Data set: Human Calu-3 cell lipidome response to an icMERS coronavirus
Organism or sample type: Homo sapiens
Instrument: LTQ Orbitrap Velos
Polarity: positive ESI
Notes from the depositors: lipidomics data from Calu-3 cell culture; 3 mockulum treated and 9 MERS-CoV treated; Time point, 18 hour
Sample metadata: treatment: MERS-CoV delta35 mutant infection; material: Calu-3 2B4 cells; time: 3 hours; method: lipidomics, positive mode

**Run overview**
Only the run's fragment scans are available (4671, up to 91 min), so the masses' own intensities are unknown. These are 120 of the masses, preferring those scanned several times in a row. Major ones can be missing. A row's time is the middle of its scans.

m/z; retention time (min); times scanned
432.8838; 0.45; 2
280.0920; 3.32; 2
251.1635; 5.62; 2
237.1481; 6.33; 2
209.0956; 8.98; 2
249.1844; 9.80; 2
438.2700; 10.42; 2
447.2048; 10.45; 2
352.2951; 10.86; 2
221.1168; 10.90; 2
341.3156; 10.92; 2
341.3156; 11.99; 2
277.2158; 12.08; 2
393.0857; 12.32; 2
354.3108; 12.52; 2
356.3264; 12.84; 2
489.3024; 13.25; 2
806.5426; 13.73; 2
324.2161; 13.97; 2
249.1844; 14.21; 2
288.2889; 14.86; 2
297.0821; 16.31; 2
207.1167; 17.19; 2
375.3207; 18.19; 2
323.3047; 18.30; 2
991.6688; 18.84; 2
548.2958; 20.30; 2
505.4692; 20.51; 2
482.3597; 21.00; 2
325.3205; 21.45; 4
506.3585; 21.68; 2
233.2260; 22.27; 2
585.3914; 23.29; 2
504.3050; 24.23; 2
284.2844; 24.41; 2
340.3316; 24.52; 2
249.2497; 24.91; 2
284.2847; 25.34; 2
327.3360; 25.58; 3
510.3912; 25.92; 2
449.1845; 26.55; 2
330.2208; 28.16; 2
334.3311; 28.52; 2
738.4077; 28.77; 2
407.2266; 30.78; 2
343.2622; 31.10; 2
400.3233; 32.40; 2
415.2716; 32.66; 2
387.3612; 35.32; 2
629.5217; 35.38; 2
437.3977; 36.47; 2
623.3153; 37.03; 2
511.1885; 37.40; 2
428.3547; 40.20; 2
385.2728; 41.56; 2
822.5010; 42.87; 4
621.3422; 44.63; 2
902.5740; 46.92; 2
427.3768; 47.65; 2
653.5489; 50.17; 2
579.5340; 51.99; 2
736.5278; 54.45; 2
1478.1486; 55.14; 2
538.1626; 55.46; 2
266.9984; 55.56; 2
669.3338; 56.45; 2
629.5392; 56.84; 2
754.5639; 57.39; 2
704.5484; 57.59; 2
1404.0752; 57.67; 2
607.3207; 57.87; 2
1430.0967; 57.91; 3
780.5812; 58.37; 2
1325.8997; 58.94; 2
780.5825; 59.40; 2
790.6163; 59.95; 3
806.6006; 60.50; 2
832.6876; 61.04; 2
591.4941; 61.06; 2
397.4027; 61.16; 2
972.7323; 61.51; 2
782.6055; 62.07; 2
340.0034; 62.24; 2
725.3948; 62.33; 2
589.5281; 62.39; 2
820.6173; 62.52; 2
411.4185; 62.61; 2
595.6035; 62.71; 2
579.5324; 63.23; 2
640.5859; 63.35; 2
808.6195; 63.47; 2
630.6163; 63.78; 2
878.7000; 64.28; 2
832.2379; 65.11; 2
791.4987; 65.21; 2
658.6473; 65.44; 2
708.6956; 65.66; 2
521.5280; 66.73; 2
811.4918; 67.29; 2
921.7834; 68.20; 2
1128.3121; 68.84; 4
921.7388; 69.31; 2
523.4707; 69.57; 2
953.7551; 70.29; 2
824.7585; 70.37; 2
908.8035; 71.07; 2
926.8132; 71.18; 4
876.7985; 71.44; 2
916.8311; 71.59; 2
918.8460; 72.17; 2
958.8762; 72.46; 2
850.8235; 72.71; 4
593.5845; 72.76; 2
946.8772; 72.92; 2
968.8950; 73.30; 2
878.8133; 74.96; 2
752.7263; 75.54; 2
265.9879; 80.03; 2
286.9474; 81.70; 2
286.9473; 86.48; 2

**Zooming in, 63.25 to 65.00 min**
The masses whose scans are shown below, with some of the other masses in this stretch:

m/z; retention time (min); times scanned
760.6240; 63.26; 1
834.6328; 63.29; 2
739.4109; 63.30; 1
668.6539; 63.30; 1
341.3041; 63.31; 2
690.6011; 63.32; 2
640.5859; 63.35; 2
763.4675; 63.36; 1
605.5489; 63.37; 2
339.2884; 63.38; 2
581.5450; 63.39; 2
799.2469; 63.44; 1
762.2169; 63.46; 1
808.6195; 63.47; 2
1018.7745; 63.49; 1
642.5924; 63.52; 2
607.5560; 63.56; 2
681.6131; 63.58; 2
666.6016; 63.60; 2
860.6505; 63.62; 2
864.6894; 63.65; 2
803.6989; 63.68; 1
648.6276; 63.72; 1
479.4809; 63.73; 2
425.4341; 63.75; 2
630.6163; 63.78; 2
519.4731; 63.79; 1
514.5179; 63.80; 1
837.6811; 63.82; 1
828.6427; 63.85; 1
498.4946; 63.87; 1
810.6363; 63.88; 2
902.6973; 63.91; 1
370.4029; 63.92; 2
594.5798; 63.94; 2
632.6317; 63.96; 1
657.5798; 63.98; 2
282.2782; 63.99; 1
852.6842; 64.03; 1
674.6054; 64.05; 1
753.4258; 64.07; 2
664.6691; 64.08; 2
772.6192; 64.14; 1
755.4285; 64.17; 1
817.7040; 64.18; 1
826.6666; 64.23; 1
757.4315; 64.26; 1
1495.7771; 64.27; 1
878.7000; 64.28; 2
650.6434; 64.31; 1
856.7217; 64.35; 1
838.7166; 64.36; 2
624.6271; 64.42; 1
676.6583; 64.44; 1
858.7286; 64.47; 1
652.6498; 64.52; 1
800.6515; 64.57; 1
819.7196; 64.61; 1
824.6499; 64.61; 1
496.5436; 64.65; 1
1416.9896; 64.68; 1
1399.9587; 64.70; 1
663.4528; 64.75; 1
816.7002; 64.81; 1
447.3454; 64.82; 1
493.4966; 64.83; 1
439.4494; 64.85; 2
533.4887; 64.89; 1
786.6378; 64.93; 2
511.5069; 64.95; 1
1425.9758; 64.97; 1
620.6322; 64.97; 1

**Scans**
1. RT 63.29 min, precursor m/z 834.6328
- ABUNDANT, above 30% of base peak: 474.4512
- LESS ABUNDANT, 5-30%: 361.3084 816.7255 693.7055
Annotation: The ion is C49H89NO7P+. Likely class: Glycerophospholipids. This scan alone may not settle the call.
Peak formulas, by exact mass:
- m/z 474.4512 C28H60NO4+
- m/z 361.3084 C24H41O2+

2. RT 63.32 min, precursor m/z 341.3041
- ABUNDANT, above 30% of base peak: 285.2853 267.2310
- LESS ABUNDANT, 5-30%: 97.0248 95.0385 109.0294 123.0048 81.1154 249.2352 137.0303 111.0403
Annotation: Tentative composition C21H41O3+. Much of the strong signal is not assigned to this ion.

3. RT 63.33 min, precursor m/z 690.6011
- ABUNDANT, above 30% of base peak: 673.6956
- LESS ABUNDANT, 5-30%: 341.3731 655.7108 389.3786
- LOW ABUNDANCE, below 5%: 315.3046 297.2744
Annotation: Likely inorganic or metal-containing ion.

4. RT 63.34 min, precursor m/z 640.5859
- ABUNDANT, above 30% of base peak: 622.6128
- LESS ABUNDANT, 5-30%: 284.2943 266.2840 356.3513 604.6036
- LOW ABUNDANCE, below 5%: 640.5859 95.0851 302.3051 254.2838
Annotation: The ion is C39H78NO5+. Much of the strong signal is not assigned to this ion.

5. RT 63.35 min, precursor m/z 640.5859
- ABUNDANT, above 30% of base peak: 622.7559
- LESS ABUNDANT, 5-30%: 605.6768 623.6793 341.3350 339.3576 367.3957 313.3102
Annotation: Tentative composition C39H78NO5+. This scan alone may not settle the call. Much of the strong signal is not assigned to this ion.

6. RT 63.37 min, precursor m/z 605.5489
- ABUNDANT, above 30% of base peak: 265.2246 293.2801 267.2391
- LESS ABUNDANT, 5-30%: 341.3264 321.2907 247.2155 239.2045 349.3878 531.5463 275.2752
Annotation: The ion is C39H73O4+. This scan alone may not settle the call.

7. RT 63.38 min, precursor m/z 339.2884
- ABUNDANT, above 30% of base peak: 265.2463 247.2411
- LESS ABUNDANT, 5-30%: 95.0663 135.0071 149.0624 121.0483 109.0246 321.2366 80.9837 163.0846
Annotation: C21H39O3+; most likely C21H38O3 as [M+H]+. No structure assigned. Much of the strong signal is not assigned to this ion.

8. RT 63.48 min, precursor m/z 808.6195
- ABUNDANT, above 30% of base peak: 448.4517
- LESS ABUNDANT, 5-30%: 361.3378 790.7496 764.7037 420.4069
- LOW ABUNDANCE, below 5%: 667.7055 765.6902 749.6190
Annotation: The ion is C47H87NO7P+. Likely class: Glycerophospholipids. This scan alone may not settle the call.
Peak formulas, by exact mass:
- m/z 448.4517 C30H58NO+

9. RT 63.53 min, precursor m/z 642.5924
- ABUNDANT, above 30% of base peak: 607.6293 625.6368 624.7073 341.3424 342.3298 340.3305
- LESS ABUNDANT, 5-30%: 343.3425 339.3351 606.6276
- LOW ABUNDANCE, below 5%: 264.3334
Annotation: Tentative composition C39H78NO5+. The selected precursor is its M+2 isotope peak.

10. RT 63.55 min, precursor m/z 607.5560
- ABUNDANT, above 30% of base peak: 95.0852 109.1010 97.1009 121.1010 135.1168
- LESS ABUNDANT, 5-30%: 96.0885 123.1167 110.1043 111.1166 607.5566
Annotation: Tentative composition C39H73O4+.

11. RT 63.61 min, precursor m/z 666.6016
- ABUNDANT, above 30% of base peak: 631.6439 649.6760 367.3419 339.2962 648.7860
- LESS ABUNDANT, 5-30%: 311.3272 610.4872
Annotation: Tentative composition C41H80NO5+. This scan alone may not settle the call. Much of the strong signal is not assigned to this ion.

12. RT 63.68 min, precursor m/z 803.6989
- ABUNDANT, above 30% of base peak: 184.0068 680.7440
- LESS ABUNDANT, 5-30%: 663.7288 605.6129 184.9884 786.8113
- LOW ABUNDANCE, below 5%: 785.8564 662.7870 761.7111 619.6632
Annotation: The ion is C46H96N2O6P+. This scan alone may not settle the call.

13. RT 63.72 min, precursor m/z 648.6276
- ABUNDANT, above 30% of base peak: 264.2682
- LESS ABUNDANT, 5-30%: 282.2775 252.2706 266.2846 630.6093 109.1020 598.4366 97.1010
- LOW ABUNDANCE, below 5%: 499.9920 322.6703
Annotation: ceramide; Cer 18:1;O2/24:1; C42H81NO3; [M+H]+. Double-bond positions are not determined.
Peak formulas, by exact mass:
- m/z 266.2846 C18H36N+
- m/z 264.2682 C18H34N+
- m/z 109.1020 C8H13+
- m/z 97.1010 C7H13+

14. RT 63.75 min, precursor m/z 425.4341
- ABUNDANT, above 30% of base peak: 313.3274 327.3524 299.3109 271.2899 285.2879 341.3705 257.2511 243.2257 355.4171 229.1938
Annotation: Tentative composition C28H57O2+. Much of the strong signal is not assigned to this ion.

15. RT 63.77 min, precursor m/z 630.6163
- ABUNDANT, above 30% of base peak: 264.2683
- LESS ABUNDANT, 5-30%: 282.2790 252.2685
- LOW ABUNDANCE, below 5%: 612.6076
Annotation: Comes out with scan 13, and together they fit one molecule, C42H81NO3, as [M+H]+ there and [M+H-H2O]+ here. Tentatively the lipid Cer 42:2;O2 (C42H81NO3, [M+H-H2O]+).
Peak formulas, by exact mass:
- m/z 282.2790 C18H36NO+
- m/z 264.2683 C18H34N+
- m/z 252.2685 C17H34N+

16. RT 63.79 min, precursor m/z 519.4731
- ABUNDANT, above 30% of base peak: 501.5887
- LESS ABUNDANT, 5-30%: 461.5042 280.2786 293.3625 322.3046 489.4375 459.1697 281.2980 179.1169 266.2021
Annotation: Tentative composition C32H64NaO3+. Another ion of the same compound would help confirm this.

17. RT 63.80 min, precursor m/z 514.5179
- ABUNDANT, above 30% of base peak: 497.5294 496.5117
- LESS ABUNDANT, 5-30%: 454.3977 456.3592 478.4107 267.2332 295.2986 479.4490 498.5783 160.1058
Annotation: Tentative composition C32H68NO3+. This scan alone may not settle the call.

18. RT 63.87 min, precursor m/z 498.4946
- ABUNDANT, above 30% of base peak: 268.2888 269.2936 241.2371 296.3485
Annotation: Tentative composition C32H65O3+. The selected precursor is its M+1 isotope peak.

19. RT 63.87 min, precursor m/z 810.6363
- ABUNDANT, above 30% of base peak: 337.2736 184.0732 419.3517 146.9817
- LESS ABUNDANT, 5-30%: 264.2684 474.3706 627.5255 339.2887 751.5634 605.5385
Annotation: Tentative composition C47H89NO7P+.
Peak formulas, by exact mass:
- m/z 751.5634 C44H80O7P+ (C3H9N lost)
- m/z 605.5385 C38H71NO4+•
- m/z 474.3706 C26H53NO4P+
- m/z 419.3517 C27H47O3+
- m/z 339.2887 C21H39O3+
- m/z 337.2736 C21H37O3+
- m/z 264.2684 C18H34N+
- m/z 184.0732 C5H15NO4P+

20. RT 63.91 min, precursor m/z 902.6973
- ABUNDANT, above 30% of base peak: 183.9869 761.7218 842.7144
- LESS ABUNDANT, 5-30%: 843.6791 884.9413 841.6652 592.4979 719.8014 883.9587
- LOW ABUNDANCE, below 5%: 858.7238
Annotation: Tentative composition C52H98NNaO7P+. Another ion of the same compound would help confirm this.

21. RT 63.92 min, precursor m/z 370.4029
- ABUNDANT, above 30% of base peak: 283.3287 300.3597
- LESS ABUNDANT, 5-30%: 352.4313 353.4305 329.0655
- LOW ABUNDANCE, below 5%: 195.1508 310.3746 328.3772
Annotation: The ion is C24H52NO+. This scan alone may not settle the call. Much of the strong signal is not assigned to this ion.

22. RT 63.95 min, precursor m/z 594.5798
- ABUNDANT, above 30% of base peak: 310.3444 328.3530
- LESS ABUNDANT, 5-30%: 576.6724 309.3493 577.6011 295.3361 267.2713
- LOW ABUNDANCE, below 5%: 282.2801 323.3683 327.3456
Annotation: The ion is C38H76NO3+. This scan alone may not settle the call.

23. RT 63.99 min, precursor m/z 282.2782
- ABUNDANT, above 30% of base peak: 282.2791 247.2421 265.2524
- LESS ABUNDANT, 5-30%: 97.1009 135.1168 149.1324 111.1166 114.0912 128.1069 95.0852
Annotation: Tentatively the lipid FA 18:1 amide (C18H35NO, [M+H]+).
Peak formulas, by exact mass:
- m/z 282.2791 C18H36NO+ precursor
- m/z 265.2524 C18H33O+ (NH3 lost)
- m/z 247.2421 C18H31+ (H2O + NH3 lost)
- m/z 149.1324 C11H17+
- m/z 135.1168 C10H15+
- m/z 128.1069 C7H14NO+
- m/z 114.0912 C6H12NO+
- m/z 111.1166 C8H15+
- m/z 97.1009 C7H13+
- m/z 95.0852 C7H11+

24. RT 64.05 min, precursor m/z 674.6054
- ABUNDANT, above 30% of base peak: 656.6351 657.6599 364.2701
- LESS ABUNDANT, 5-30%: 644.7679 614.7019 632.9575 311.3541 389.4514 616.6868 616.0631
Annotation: Tentative composition C43H80NO4+. This scan alone may not settle the call. Much of the strong signal is not assigned to this ion.

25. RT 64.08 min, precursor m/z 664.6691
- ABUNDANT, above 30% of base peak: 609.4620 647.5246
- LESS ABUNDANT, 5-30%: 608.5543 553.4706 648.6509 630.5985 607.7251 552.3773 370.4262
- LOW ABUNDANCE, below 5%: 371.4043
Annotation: Likely inorganic or metal-containing ion. This scan alone may not settle the call.

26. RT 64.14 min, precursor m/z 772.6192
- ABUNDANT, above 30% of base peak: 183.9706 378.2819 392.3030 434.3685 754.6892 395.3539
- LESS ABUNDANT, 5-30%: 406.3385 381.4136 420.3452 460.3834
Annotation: Tentative composition C44H87NO7P+.

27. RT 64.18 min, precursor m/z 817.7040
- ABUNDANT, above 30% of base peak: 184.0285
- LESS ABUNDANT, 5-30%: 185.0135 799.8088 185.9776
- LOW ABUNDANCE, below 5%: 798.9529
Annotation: Tentative composition C47H96N2O6P+. The selected precursor is its M+2 isotope peak.

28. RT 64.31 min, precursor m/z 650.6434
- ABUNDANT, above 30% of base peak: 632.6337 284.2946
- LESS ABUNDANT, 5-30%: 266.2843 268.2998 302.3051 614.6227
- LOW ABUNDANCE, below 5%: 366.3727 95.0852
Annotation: Tentatively the lipid Cer 42:1;O2 (C42H83NO3, [M+H]+).
Peak formulas, by exact mass:
- m/z 632.6337 C42H82NO2+ (H2O lost)
- m/z 614.6227 C42H80NO+ (2 H2O lost)
- m/z 302.3051 C18H40NO2+
- m/z 284.2946 C18H38NO+
- m/z 268.2998 C18H38N+
- m/z 266.2843 C18H36N+

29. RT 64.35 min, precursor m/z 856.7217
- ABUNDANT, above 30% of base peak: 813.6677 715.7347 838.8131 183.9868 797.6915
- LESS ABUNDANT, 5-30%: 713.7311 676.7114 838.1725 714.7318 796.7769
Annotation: Tentative composition C50H98NO9+. This scan alone may not settle the call.

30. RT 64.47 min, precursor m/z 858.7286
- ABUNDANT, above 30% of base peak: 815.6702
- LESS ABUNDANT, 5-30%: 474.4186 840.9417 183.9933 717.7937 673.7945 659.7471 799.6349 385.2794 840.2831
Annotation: Tentative composition C50H98NO9+. The selected precursor is its M+2 isotope peak.

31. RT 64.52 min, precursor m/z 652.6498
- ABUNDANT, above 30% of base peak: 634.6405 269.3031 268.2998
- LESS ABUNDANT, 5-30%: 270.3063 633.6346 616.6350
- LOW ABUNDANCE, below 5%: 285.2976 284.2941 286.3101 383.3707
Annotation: The ion is C42H84NO3+. The selected precursor is its M+2 isotope peak.

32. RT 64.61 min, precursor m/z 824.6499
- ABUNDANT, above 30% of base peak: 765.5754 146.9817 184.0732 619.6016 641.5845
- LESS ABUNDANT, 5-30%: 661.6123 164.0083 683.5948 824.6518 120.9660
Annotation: Tentative composition C46H92NNaO7P+. Likely class: Glycerophospholipids.
Peak formulas, by exact mass:
- m/z 824.6518 C46H92NNaO7P+ precursor
- m/z 765.5754 C43H83NaO7P+ (C3H9N lost)
- m/z 661.6123 C43H81O4+
- m/z 619.6016 C41H79O3+
- m/z 164.0083 C2H8NNaO4P+
- m/z 146.9817 C2H5NaO4P+

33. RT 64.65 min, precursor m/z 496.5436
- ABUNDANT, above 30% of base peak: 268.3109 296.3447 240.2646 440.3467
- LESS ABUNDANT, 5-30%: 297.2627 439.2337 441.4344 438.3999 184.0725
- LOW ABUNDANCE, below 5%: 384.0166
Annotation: Tentative composition C33H70NO+.

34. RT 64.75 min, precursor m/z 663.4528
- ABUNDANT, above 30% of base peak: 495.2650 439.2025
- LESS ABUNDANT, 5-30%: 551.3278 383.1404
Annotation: Likely Tris(2,4-di-tert-butylphenyl)phosphate, CC(C)(C)c1ccc(OP(=O)(Oc2ccc(C(C)(C)C)cc2C(C)(C)C)Oc2ccc(C(C)(C)C)cc2C(C)(C)C)c(C(C)(C)C)c1 or a close isomer (C42H63O4P, [M+H]+). Likely class: Organic phosphoric acids and derivatives.
Peak formulas, by exact mass:
- m/z 551.3278 C34H48O4P+
- m/z 495.2650 C30H40O4P+
- m/z 439.2025 C26H32O4P+
- m/z 383.1404 C22H24O4P+
Ranked candidates for C42H63O4P [M+H]+:
- 43% Tris(2,4-di-tert-butylphenyl)phosphate, CC(C)(C)c1ccc(OP(=O)(Oc2ccc(C(C)(C)C)cc2C(C)(C)C)Oc2ccc(C(C)(C)C)cc2C(C)(C)C)c(C(C)(C)C)c1
- 3% tris(3,5-ditert-butylphenyl) phosphate, CC(C)(C)c1cc(OP(=O)(Oc2cc(C(C)(C)C)cc(C(C)(C)C)c2)Oc2cc(C(C)(C)C)cc(C(C)(C)C)c2)cc(C(C)(C)C)c1
- 54% other

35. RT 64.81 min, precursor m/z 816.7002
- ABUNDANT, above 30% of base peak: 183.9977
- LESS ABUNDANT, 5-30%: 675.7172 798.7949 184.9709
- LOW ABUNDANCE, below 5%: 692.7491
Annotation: Tentative composition C47H96N2O6P+. The selected precursor is its M+1 isotope peak.

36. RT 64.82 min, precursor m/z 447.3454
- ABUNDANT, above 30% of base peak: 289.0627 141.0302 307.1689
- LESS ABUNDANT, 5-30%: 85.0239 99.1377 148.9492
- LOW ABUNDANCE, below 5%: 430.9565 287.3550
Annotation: Tentative composition C28H47O4+. This scan alone may not settle the call. Much of the strong signal is not assigned to this ion.

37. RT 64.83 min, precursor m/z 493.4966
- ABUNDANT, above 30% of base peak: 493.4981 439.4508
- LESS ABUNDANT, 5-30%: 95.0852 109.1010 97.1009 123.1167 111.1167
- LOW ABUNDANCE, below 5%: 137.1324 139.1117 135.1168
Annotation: Tentative composition C33H65O2+. This scan alone may not settle the call.
Peak formulas, by exact mass:
- m/z 493.4981 C33H65O2+ precursor
- m/z 439.4508 C29H59O2+ (C4H6 lost)
- m/z 139.1117 C9H15O+
- m/z 137.1324 C10H17+
- m/z 135.1168 C10H15+
- m/z 123.1167 C9H15+
- m/z 111.1167 C8H15+
- m/z 109.1010 C8H13+
- m/z 97.1009 C7H13+
- m/z 95.0852 C7H11+

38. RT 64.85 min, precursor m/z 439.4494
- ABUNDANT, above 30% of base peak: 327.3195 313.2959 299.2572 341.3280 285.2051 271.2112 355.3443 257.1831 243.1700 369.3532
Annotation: The ion is C29H59O2+. This scan alone may not settle the call. Much of the strong signal is not assigned to this ion.

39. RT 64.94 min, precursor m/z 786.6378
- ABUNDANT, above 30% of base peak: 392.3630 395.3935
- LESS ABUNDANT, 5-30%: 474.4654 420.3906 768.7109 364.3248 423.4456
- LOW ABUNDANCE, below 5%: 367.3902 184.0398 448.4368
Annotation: Tentatively the lipid PE O-40:2 (C45H88NO7P, [M+H]+). This scan alone may not settle the call.
Peak formulas, by exact mass:
- m/z 474.4654 C32H60NO+
- m/z 184.0398 C11H6NO2+

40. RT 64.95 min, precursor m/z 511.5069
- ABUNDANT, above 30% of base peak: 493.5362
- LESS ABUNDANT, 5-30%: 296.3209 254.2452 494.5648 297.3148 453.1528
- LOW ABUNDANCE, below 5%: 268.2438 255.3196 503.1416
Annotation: The ion is C33H67O3+. This scan alone may not settle the call.

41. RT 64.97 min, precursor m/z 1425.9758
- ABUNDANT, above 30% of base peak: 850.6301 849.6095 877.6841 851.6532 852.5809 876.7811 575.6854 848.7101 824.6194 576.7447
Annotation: Tentative composition C79H143O17P2+. Another ion of the same compound would help confirm this. Much of the strong signal is not assigned to this ion.

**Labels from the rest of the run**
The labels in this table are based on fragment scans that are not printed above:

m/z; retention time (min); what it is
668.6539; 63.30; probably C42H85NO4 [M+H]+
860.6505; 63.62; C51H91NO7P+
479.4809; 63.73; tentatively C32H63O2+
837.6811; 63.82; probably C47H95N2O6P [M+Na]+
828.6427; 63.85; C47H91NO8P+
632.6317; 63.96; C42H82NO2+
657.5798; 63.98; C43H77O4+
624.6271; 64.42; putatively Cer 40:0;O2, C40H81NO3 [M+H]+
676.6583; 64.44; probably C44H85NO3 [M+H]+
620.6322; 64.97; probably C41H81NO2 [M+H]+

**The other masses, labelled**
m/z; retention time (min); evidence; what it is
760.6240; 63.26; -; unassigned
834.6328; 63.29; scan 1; probably C49H89NO7P+
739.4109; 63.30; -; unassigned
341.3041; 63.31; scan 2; tentatively C21H41O3+ (the spectrum may be mixed)
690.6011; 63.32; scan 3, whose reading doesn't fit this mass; unassigned
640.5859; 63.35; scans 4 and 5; probably C39H78NO5+ (the spectrum may be mixed)
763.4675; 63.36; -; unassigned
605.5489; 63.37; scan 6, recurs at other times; probably C39H73O4+ (perhaps background, or a peak's tail)
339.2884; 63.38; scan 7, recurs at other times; probably C21H38O3 [M+H]+ (the spectrum may be mixed) (perhaps background, or a peak's tail)
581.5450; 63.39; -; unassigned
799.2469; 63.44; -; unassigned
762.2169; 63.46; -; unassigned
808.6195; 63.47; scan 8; probably C47H87NO7P+
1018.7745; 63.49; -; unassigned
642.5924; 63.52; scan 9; perhaps an isotope peak of C39H78NO5+
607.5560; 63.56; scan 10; perhaps an isotope peak of C39H73O4+
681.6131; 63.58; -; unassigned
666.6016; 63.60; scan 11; tentatively C41H80NO5+ (the spectrum may be mixed)
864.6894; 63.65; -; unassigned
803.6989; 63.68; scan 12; probably C46H96N2O6P+
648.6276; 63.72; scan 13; Cer 18:1;O2/24:1, C42H81NO3 [M+H]+
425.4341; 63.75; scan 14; tentatively C28H57O2+ (the spectrum may be mixed)
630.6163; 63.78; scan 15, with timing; probably [M+H-H2O]+ of the molecule that gives 648.6276 (Cer 18:1;O2/24:1)
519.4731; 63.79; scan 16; tentatively C32H64NaO3+
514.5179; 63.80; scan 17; tentatively C32H68NO3+
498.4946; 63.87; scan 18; perhaps an isotope peak of C32H65O3+
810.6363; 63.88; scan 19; tentatively C47H89NO7P+
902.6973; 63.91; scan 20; tentatively C52H98NNaO7P+
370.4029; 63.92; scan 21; probably C24H52NO+ (the spectrum may be mixed)
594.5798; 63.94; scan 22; probably C38H76NO3+
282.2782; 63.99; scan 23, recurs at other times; tentatively FA 18:1 amide, C18H35NO [M+H]+, usually a lab contaminant (perhaps background, or a peak's tail)
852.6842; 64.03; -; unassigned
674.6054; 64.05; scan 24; tentatively C43H80NO4+ (the spectrum may be mixed)
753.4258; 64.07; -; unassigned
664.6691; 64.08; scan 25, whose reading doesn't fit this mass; unassigned
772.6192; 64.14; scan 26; tentatively C44H87NO7P+
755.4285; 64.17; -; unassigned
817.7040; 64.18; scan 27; perhaps an isotope peak of C47H96N2O6P+
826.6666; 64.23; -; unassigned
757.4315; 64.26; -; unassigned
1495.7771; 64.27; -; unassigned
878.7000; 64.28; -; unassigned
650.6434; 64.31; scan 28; tentatively Cer 42:1;O2, C42H83NO3 [M+H]+
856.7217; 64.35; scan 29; tentatively C50H98NO9+
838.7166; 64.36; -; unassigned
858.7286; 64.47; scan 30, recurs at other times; perhaps an isotope peak of C50H98NO9+ (perhaps background, or a peak's tail)
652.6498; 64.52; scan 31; perhaps an isotope peak of C42H84NO3+
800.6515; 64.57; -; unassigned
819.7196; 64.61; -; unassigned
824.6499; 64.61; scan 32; tentatively C46H92NNaO7P+
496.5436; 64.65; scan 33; tentatively C33H70NO+
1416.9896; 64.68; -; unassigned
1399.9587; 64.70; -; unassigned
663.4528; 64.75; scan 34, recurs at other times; likely Tris(2,4-di-tert-butylphenyl)phosphate or an isomer, C42H63O4P [M+H]+, usually a lab contaminant (perhaps background, or a peak's tail)
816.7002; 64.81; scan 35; perhaps an isotope peak of C47H96N2O6P+
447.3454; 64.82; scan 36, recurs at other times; tentatively C28H47O4+ (the spectrum may be mixed) (perhaps background, or a peak's tail)
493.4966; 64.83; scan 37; tentatively C33H65O2+
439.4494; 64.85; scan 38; probably C29H59O2+ (the spectrum may be mixed)
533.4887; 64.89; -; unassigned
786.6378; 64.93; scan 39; tentatively PE O-40:2, C45H88NO7P [M+H]+
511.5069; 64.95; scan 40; probably C33H67O3+
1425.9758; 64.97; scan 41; tentatively C79H143O17P2+ (the spectrum may be mixed)

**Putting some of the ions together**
- At 63.72 min, 2 masses probably come from one molecule, Cer 18:1;O2/24:1 (C42H81NO3): 648.6276 [M+H]+ and 630.6163 [M+H-H2O]+.